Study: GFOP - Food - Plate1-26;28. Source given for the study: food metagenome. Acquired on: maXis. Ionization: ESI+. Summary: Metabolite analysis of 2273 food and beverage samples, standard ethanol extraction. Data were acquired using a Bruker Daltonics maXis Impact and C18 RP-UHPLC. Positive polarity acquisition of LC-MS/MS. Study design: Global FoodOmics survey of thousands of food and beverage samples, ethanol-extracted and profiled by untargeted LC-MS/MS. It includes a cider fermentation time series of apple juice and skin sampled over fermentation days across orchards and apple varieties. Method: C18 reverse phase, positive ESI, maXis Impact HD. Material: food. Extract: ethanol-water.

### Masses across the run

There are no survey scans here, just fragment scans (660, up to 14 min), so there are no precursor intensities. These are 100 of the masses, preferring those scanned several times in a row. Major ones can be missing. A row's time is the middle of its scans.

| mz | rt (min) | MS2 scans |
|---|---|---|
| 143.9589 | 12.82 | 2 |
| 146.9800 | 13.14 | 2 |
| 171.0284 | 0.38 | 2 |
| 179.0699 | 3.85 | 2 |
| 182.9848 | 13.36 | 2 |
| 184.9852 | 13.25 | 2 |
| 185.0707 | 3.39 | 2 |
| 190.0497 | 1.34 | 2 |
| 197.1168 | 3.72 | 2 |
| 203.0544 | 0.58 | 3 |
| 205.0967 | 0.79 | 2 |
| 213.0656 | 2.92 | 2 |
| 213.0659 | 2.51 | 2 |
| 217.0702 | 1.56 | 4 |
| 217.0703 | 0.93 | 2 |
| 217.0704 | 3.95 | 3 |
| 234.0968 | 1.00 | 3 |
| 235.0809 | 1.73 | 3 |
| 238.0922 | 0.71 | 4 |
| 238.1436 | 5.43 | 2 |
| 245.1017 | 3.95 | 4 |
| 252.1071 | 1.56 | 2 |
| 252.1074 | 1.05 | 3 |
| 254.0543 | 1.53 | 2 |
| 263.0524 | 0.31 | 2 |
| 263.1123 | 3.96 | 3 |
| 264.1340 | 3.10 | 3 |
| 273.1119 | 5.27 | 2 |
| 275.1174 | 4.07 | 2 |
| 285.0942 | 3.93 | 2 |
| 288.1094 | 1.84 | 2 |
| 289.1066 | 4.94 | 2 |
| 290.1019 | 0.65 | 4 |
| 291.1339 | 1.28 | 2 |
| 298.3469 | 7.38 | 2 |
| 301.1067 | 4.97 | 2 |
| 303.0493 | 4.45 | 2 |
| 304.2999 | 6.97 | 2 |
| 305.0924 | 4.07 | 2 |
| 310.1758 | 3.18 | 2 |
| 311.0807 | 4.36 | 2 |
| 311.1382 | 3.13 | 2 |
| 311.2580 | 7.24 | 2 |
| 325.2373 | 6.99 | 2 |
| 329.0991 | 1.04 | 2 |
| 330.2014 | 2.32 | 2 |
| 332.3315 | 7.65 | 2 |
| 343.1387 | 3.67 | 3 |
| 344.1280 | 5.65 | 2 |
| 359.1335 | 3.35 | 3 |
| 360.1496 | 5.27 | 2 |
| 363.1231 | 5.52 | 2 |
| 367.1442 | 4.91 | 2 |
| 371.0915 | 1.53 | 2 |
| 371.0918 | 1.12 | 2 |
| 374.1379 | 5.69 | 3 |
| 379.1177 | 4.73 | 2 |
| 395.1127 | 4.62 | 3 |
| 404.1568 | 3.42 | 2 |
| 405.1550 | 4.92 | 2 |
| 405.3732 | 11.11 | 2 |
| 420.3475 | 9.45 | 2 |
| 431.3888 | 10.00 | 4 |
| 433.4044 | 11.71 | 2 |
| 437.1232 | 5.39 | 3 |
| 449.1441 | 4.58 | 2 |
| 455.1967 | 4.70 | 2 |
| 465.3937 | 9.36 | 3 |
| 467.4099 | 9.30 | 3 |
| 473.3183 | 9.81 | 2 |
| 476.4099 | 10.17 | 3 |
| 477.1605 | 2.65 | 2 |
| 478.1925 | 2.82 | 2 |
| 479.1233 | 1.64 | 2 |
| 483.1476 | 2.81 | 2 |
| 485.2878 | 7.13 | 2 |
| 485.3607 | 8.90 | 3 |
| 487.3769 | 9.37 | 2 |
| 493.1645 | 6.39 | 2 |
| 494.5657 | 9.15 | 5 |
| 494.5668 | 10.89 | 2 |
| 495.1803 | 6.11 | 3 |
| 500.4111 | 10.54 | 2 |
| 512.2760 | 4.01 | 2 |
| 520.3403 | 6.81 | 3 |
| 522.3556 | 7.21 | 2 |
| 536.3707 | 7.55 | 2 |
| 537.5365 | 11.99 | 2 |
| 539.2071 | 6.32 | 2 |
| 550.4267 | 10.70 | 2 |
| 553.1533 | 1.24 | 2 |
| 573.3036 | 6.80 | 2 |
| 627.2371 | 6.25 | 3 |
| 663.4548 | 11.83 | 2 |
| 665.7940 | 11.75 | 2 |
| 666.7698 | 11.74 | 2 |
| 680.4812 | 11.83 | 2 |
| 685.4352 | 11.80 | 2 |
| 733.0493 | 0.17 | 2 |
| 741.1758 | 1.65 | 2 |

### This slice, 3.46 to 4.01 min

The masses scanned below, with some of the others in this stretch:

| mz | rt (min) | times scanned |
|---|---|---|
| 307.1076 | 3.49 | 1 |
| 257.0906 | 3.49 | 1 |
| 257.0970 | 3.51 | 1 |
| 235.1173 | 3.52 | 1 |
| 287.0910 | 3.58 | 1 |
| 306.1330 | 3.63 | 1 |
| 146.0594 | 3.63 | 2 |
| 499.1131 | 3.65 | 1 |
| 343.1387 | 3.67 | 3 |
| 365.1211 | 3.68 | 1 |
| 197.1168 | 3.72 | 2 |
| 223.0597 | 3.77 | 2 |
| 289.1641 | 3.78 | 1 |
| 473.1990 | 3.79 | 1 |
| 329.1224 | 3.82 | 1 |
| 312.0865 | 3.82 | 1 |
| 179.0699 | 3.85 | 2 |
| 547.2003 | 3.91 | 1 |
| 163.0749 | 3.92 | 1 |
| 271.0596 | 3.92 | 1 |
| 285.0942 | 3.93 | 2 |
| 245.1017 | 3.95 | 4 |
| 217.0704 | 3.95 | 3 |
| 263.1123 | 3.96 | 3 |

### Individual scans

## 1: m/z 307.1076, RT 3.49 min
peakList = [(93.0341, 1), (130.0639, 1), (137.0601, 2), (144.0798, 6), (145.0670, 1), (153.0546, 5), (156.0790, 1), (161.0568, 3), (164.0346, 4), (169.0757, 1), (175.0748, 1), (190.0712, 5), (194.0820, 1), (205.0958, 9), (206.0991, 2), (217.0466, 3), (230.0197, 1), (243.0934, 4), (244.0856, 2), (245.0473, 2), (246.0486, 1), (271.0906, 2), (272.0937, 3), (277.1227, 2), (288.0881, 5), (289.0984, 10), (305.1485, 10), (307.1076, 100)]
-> Tentative composition C18H15N2O3+.

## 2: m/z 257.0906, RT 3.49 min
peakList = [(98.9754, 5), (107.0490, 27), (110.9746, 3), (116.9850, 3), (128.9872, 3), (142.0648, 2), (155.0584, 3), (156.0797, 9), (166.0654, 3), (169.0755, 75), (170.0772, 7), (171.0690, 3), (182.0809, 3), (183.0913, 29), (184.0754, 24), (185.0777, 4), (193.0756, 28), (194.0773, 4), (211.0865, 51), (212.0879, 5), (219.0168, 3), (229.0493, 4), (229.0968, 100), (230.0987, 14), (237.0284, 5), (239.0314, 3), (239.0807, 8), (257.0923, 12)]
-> Likely formula C14H12N2O3 ([M+H]+, ion C14H13N2O3+).
Chance of each structure for C14H12N2O3 [M+H]+:
  dichotomine A, CC(O)c1nc(C(=O)O)cc2c1[nH]c1ccccc12, p=28%
  something else, p=72%
Assigned peaks:
  257.0923 precursor
  239.0807 C14H11N2O2+ (H2O lost)
  229.0968 C13H13N2O2+ (CO lost)
  211.0865 C13H11N2O+ (CH2O2 lost)
  193.0756 C13H9N2+ (CH2O2 + H2O lost)
  184.0754 C12H10NO+ (C2H3NO2 lost)
  183.0913 C12H11N2+ (C2H2O3 lost)
  169.0755 C11H9N2+ (C3H4O3 lost)
  156.0797 C11H10N+
  107.0490 C7H7O+

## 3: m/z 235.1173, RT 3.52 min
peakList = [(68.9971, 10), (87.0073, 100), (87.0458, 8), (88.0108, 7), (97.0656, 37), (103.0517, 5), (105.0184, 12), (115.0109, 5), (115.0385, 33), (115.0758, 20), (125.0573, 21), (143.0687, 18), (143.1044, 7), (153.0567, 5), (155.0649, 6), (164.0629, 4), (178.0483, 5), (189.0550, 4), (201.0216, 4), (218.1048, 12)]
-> Tentative composition C10H19O6+.
Chance of each structure for C10H18O6 [M+H]+:
  dipropyl 2,3-dihydroxybutanedioate, CCCOC(=O)C(O)C(O)C(=O)OCCC, p=11%
  something else, p=89%
Assigned peaks:
  115.0758 C6H11O2+
  115.0385 C5H7O3+
  105.0184 C3H5O4+
  87.0073 C3H3O3+
  68.9971 C3HO2+

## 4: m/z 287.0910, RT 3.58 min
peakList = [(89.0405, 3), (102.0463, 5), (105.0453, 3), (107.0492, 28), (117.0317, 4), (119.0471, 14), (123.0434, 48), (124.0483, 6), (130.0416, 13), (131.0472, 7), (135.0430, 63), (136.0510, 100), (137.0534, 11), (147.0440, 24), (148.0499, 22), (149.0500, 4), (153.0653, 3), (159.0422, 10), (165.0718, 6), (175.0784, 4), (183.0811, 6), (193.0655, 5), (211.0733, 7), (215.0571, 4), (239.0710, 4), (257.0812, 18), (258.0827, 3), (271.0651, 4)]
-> Likely formula C16H14O5 ([M+H]+, ion C16H15O5+).
Chance of each structure for C16H14O5 [M+H]+:
  COc1cc(O)c2c(c1)OCC1c3ccc(O)cc3OC21, p=4%
  Nissolin, COc1c(O)ccc2c1OC1c3ccc(O)cc3OCC21, p=4%
  Nissicarpin, COc1cc(O)c2c(c1)OC1c3ccc(O)cc3OCC21, p=3%
  something else, p=89%
Assigned peaks:
  257.0812 C15H13O4+ (CH2O lost)
  147.0440 C9H7O2+
  136.0510 C8H8O2+•
  135.0430 C8H7O2+
  130.0416 C9H6O+•
  123.0434 C7H7O2+
  107.0492 C7H7O+

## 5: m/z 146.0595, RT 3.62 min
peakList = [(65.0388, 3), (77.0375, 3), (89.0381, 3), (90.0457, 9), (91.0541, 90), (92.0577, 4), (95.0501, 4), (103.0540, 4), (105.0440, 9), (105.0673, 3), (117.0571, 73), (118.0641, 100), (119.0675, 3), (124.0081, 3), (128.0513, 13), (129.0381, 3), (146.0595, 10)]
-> Composition C9H8NO+; not identified further.
Assigned peaks:
  146.0595 precursor
  118.0641 C8H8N+ (CO lost)
  117.0571 C8H7N+•
  91.0541 C7H7+ (C2HNO lost)

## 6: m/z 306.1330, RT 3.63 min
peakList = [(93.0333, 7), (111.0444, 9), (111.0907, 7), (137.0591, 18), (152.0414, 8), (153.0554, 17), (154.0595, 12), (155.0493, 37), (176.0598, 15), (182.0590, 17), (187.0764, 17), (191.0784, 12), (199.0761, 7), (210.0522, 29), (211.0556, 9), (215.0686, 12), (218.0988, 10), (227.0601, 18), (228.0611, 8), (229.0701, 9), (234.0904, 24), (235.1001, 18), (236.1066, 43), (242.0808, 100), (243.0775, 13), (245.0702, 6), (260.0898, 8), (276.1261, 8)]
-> Tentative composition C16H20NO5+.
Assigned peaks:
  260.0898 C14H14NO4+ (C2H6O lost)
  242.0808 C14H12NO3+
  234.0904 C16H12NO+
  215.0686 C13H11O3+ (C3H9NO2 lost)
  210.0522 C10H10O5+•
  155.0493 C11H7O+
  137.0591 C8H9O2+
  111.0444 C6H7O2+
  93.0333 C6H5O+

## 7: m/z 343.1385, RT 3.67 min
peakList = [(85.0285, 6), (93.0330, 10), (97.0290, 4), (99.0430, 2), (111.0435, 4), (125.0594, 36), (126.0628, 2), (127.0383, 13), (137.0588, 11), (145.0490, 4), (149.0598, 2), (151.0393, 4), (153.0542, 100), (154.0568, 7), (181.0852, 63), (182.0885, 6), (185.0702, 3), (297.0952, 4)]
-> Composition C16H23O8+; not identified further.
Assigned peaks:
  297.0952 C14H17O7+ (C2H6O lost)
  181.0852 C10H13O3+
  153.0542 C8H9O3+
  151.0393 C8H7O3+
  145.0490 C6H9O4+
  137.0588 C8H9O2+
  127.0383 C6H7O3+
  125.0594 C7H9O2+
  111.0435 C6H7O2+
  97.0290 C5H5O2+
  93.0330 C6H5O+
  85.0285 C4H5O2+

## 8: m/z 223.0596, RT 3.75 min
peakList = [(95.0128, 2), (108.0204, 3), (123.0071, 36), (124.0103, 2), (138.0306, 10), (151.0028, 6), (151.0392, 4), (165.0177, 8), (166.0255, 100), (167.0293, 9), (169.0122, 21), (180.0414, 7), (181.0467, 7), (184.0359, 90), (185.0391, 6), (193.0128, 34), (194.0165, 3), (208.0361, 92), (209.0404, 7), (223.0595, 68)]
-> Composition C11H11O5+; not identified further.
Chance of each structure for C11H10O5 [M+H]+:
  4-hydroxy-5,8-dimethoxychromen-2-one, COc1ccc(OC)c2c(O)cc(=O)oc12, p=18%
  something else, p=82%
Assigned peaks:
  223.0595 precursor
  208.0361 C10H8O5+•
  193.0128 C9H5O5+ (C2H6 lost)
  184.0359 C8H8O5+•
  169.0122 C7H5O5+ (C4H6 lost)
  166.0255 C8H6O4+•
  165.0177 C8H5O4+ (C3H6O lost)
  138.0306 C7H6O3+•

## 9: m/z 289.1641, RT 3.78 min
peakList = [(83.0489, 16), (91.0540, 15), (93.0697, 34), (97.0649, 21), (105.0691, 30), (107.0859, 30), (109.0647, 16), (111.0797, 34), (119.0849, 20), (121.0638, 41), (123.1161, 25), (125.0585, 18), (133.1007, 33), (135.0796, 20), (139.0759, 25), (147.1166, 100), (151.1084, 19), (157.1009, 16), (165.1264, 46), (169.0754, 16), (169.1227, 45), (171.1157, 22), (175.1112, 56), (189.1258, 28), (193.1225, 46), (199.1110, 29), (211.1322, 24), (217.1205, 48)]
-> Likely formula C14H24O6 ([M+H]+, ion C14H25O6+).
Chance of each structure for C14H24O6 [M+H]+:
  3,10-dihydroxy-4,9-dimethyldodec-6-enedioic acid, CC(CC=CCC(C)C(O)CC(=O)O)C(O)CC(=O)O, p=48%
  something else, p=52%
Assigned peaks:
  211.1322 C12H19O3+ (C2H6O3 lost)
  199.1110 C14H15O+
  193.1225 C12H17O2+
  175.1112 C12H15O+
  171.1157 C13H15+
  169.1227 C10H17O2+
  165.1264 C11H17O+
  157.1009 C12H13+
  147.1166 C11H15+
  139.0759 C8H11O2+
  135.0796 C9H11O+
  133.1007 C10H13+
  125.0585 C7H9O2+
  123.1161 C9H15+
  121.0638 C8H9O+
  119.0849 C9H11+
  111.0797 C7H11O+
  109.0647 C7H9O+
  107.0859 C8H11+
  105.0691 C8H9+
  97.0649 C6H9O+
  93.0697 C7H9+
  91.0540 C7H7+
  83.0489 C5H7O+

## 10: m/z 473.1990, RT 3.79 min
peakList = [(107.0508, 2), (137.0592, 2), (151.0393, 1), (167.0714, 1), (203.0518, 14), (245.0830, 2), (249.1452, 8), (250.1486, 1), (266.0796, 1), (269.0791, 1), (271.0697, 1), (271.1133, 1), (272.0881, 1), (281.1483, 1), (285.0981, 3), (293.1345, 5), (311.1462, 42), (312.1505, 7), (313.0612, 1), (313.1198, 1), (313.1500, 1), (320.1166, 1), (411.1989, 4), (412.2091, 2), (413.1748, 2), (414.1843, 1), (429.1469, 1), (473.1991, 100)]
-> Likely formula C20H34O11 ([M+Na]+, ion C20H34NaO11+).
Assigned peaks:
  473.1991 precursor
  411.1989 C19H32NaO8+ (CH2O3 lost)
  311.1462 C14H24NaO6+
  293.1345 C14H22NaO5+
  249.1452 C13H22NaO3+
  203.0518 C6H12NaO6+
  137.0592 C8H9O2+

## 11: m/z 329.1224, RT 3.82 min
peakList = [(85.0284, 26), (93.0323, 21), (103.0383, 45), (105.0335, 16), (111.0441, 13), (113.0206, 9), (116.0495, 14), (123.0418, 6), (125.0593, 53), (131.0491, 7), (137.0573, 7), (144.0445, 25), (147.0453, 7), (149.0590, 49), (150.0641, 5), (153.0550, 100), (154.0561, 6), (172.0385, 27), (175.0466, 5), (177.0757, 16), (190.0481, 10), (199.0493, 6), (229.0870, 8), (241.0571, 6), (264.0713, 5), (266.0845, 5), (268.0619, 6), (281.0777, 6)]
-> Tentative composition C15H21O8+.
Assigned peaks:
  177.0757 C7H13O5+
  153.0550 C8H9O3+
  149.0590 C9H9O2+
  131.0491 C9H7O+
  125.0593 C7H9O2+
  111.0441 C6H7O2+
  105.0335 C7H5O+
  103.0383 C4H7O3+
  93.0323 C6H5O+
  85.0284 C4H5O2+

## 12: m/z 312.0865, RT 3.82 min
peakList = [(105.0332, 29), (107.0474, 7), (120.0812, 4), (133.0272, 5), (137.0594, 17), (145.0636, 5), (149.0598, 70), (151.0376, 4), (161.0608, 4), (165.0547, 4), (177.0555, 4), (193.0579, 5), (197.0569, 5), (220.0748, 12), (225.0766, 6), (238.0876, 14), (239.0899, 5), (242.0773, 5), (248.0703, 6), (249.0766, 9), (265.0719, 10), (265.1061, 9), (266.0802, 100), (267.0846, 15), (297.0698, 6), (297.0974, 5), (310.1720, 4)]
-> Likely formula C17H13NO5 ([M+H]+, ion C17H14NO5+).
Assigned peaks:
  266.0802 C16H12NO3+ (CH2O2 lost)
  248.0703 C16H10NO2+ (CH2O2 + H2O lost)
  220.0748 C15H10NO+ (C2H4O4 lost)
  165.0547 C9H9O3+
  151.0376 C8H7O3+
  149.0598 C9H9O2+
  145.0636 C10H9O+
  137.0594 C8H9O2+
  133.0272 C8H5O2+
  105.0332 C7H5O+

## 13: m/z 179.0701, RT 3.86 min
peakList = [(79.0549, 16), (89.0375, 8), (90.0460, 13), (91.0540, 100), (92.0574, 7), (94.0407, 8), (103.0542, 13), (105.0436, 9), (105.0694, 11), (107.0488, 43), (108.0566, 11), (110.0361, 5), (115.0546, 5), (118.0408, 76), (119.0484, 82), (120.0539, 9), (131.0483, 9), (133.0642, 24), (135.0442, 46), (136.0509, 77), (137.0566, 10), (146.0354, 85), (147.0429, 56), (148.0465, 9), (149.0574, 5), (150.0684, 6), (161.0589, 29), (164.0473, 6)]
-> Likely formula C10H10O3 ([M+H]+, ion C10H11O3+).
Chance of each structure for C10H10O3 [M+H]+:
  Coniferyl aldehyde, COc1cc(C=CC=O)ccc1O, p=15%
  3-(3-hydroxy-4-methoxyphenyl)prop-2-enal, COc1ccc(C=CC=O)cc1O, p=14%
  3-(2-hydroxy-3-methoxyphenyl)prop-2-enal, COc1cccc(C=CC=O)c1O, p=5%
  3-(3-hydroxy-2-methoxyphenyl)prop-2-enal, COc1c(O)cccc1C=CC=O, p=4%
  something else, p=62%
Assigned peaks:
  161.0589 C10H9O2+ (H2O lost)
  147.0429 C9H7O2+ (CH4O lost)
  146.0354 C9H6O2+•
  136.0509 C8H8O2+•
  135.0442 C8H7O2+ (C2H4O lost)
  133.0642 C9H9O+ (CH2O2 lost)
  131.0483 C9H7O+ (CH4O2 lost)
  119.0484 C8H7O+ (C2H4O2 lost)
  118.0408 C8H6O+•
  115.0546 C9H7+ (CH2O2 + H2O lost)
  108.0566 C7H8O+•
  107.0488 C7H7O+ (C3H4O2 lost)
  105.0694 C8H9+ (C2H2O3 lost)
  103.0542 C8H7+ (C2H4O3 lost)
  91.0540 C7H7+ (C3H4O3 lost)
  90.0460 C7H6+•
  89.0375 C7H5+ (C3H6O3 lost)
  79.0549 C6H7+

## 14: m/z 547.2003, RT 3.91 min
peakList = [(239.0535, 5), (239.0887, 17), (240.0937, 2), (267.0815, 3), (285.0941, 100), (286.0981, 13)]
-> Tentative composition C22H36NaO14+.
Assigned peaks:
  285.0941 C11H18NaO7+
  239.0887 C10H16NaO5+
  239.0535 C11H11O6+

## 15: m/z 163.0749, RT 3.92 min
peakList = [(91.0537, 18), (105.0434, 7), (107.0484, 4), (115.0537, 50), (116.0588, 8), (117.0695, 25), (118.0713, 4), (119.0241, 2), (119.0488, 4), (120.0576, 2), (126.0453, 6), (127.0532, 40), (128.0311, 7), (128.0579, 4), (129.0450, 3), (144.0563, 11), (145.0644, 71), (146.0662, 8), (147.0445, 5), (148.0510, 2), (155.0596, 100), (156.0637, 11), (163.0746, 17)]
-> Likely formula C10H10O2 ([M+H]+, ion C10H11O2+).
Chance of each structure for C10H10O2 [M+H]+:
  p-hydroxyphenylbut-3-ene-2-one, CC(=O)C=Cc1ccc(O)cc1, p=15%
  something else, p=85%
Assigned peaks:
  163.0746 precursor
  147.0445 C9H7O2+ (CH4 lost)
  145.0644 C10H9O+ (H2O lost)
  144.0563 C10H8O+•
  127.0532 C10H7+ (2 H2O lost)
  119.0488 C8H7O+ (C2H4O lost)
  117.0695 C9H9+ (CH2O2 lost)
  115.0537 C9H7+ (CH4O2 lost)
  107.0484 C7H7O+ (C3H4O lost)
  91.0537 C7H7+ (C3H4O2 lost)

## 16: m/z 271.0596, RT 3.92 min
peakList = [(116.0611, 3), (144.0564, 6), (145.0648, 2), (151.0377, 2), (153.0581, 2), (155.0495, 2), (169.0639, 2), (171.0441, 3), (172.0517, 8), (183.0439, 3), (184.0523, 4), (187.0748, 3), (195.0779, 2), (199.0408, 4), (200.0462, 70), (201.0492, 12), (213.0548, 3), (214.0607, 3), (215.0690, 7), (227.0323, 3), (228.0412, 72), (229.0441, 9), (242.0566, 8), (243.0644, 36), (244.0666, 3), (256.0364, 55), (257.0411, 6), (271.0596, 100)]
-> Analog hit: Lichexanthone | COc1cc(C)c2c(=O)c3c(O)cc(OC)cc3oc2c1 | [M+H]+ | delta -16.0313 | -CH4. So [M+H]+ of C15H10O5. The link is tentative.
Assigned peaks:
  271.0596 precursor
  256.0364 C14H8O5+•
  243.0644 C14H11O4+ (CO lost)
  242.0566 C14H10O4+•
  228.0412 C13H8O4+•
  227.0323 C13H7O4+ (C2H4O lost)
  215.0690 C13H11O3+ (C2O2 lost)
  213.0548 C13H9O3+ (C2H2O2 lost)
  200.0462 C12H8O3+•
  183.0439 C12H7O2+ (C3H4O3 lost)
  172.0517 C11H8O2+•
  155.0495 C11H7O+

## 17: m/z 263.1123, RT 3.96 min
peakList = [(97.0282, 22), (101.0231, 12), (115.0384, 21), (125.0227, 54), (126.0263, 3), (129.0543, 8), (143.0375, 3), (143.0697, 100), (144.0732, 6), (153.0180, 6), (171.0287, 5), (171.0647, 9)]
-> Likely formula C11H18O7 ([M+H]+, ion C11H19O7+).
Assigned peaks:
  171.0647 C8H11O4+ (C3H8O3 lost)
  143.0697 C7H11O3+
  129.0543 C6H9O3+
  125.0227 C6H5O3+
  115.0384 C5H7O3+
  101.0231 C4H5O3+
  97.0282 C5H5O2+

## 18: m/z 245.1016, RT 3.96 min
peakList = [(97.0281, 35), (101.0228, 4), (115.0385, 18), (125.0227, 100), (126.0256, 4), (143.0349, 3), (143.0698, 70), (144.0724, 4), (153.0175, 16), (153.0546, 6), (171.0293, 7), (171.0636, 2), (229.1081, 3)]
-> Comes out with scan 17, and the two masses fit one molecule, C11H18O7, as [M+H]+ there and [M+H-H2O]+ here. That would make the ion C11H17O6+.
Chance of each structure for C11H16O6 [M+H]+:
  diethyl 2,6-dioxoheptanedioate, CCOC(=O)C(=O)CCCC(=O)C(=O)OCC, p=18%
  something else, p=82%
Assigned peaks:
  171.0293 C7H7O5+ (C4H10O lost)
  153.0546 C8H9O3+ (C3H8O3 lost)
  143.0698 C7H11O3+
  125.0227 C6H5O3+
  115.0385 C5H7O3+
  101.0228 C4H5O3+
  97.0281 C5H5O2+

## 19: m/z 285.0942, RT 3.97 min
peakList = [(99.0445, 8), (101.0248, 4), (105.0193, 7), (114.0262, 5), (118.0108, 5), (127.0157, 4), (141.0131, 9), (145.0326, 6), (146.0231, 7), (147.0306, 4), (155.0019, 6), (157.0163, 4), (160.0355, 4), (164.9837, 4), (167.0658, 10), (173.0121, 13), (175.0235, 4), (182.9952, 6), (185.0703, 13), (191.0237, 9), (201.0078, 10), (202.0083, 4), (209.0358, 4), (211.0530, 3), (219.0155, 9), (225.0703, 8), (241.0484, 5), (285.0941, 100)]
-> Elutes with scan 17, and together they fit one molecule, C11H18O7, as [M+H]+ there and [M+Na]+ here. So this ion is probably C11H18NaO7+.

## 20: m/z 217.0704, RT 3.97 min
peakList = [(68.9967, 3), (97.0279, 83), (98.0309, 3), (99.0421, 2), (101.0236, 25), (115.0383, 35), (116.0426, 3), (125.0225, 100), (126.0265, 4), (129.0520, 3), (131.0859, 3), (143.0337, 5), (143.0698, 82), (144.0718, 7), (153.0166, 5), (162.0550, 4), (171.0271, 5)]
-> Likely formula C9H12O6 ([M+H]+, ion C9H13O6+).
Assigned peaks:
  143.0698 C7H11O3+ (C2H2O3 lost)
  143.0337 C6H7O4+ (C3H6O2 lost)
  125.0225 C6H5O3+ (C3H8O3 lost)
  115.0383 C5H7O3+
  101.0236 C4H5O3+
  97.0279 C5H5O2+

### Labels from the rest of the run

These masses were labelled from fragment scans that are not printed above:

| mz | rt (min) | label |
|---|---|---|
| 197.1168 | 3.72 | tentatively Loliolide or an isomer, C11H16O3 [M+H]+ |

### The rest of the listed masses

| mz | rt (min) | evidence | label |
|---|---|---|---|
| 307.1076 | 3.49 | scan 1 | tentatively C18H15N2O3+ |
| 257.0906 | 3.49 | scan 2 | probably C14H12N2O3 [M+H]+ |
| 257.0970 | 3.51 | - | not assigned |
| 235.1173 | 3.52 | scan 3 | tentatively C10H19O6+ |
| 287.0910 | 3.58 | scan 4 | probably C16H14O5 [M+H]+ |
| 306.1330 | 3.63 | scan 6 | tentatively C16H20NO5+ |
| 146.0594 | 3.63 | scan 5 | C9H8NO+ |
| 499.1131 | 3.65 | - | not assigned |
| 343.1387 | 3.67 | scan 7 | C16H23O8+ |
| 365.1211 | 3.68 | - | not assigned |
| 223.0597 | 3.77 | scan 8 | C11H11O5+ |
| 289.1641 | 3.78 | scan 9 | probably C14H24O6 [M+H]+ |
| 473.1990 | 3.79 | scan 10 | probably C20H34O11 [M+Na]+ |
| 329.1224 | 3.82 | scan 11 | tentatively C15H21O8+ |
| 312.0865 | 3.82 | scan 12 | probably C17H13NO5 [M+H]+ |
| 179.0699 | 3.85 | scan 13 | probably C10H10O3 [M+H]+ |
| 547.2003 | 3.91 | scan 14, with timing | probably [2M+Na]+ of the molecule that gives 263.1123 (C11H18O7) |
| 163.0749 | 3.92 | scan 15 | probably C10H10O2 [M+H]+ |
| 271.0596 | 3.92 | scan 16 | probably C15H10O5 [M+H]+ |
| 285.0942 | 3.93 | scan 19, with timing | probably [M+Na]+ of the molecule that gives 263.1123 (C11H18O7) |
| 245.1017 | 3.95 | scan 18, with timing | probably [M+H-H2O]+ of the molecule that gives 263.1123 (C11H18O7) |
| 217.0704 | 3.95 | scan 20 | probably C9H12O6 [M+H]+ |
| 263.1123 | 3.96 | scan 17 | probably C11H18O7 [M+H]+ |

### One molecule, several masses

- At 3.96 min, 4 masses probably come from one molecule, C11H18O7: 263.1123 [M+H]+, 285.0942 [M+Na]+, 245.1017 [M+H-H2O]+ and 547.2003 [2M+Na]+.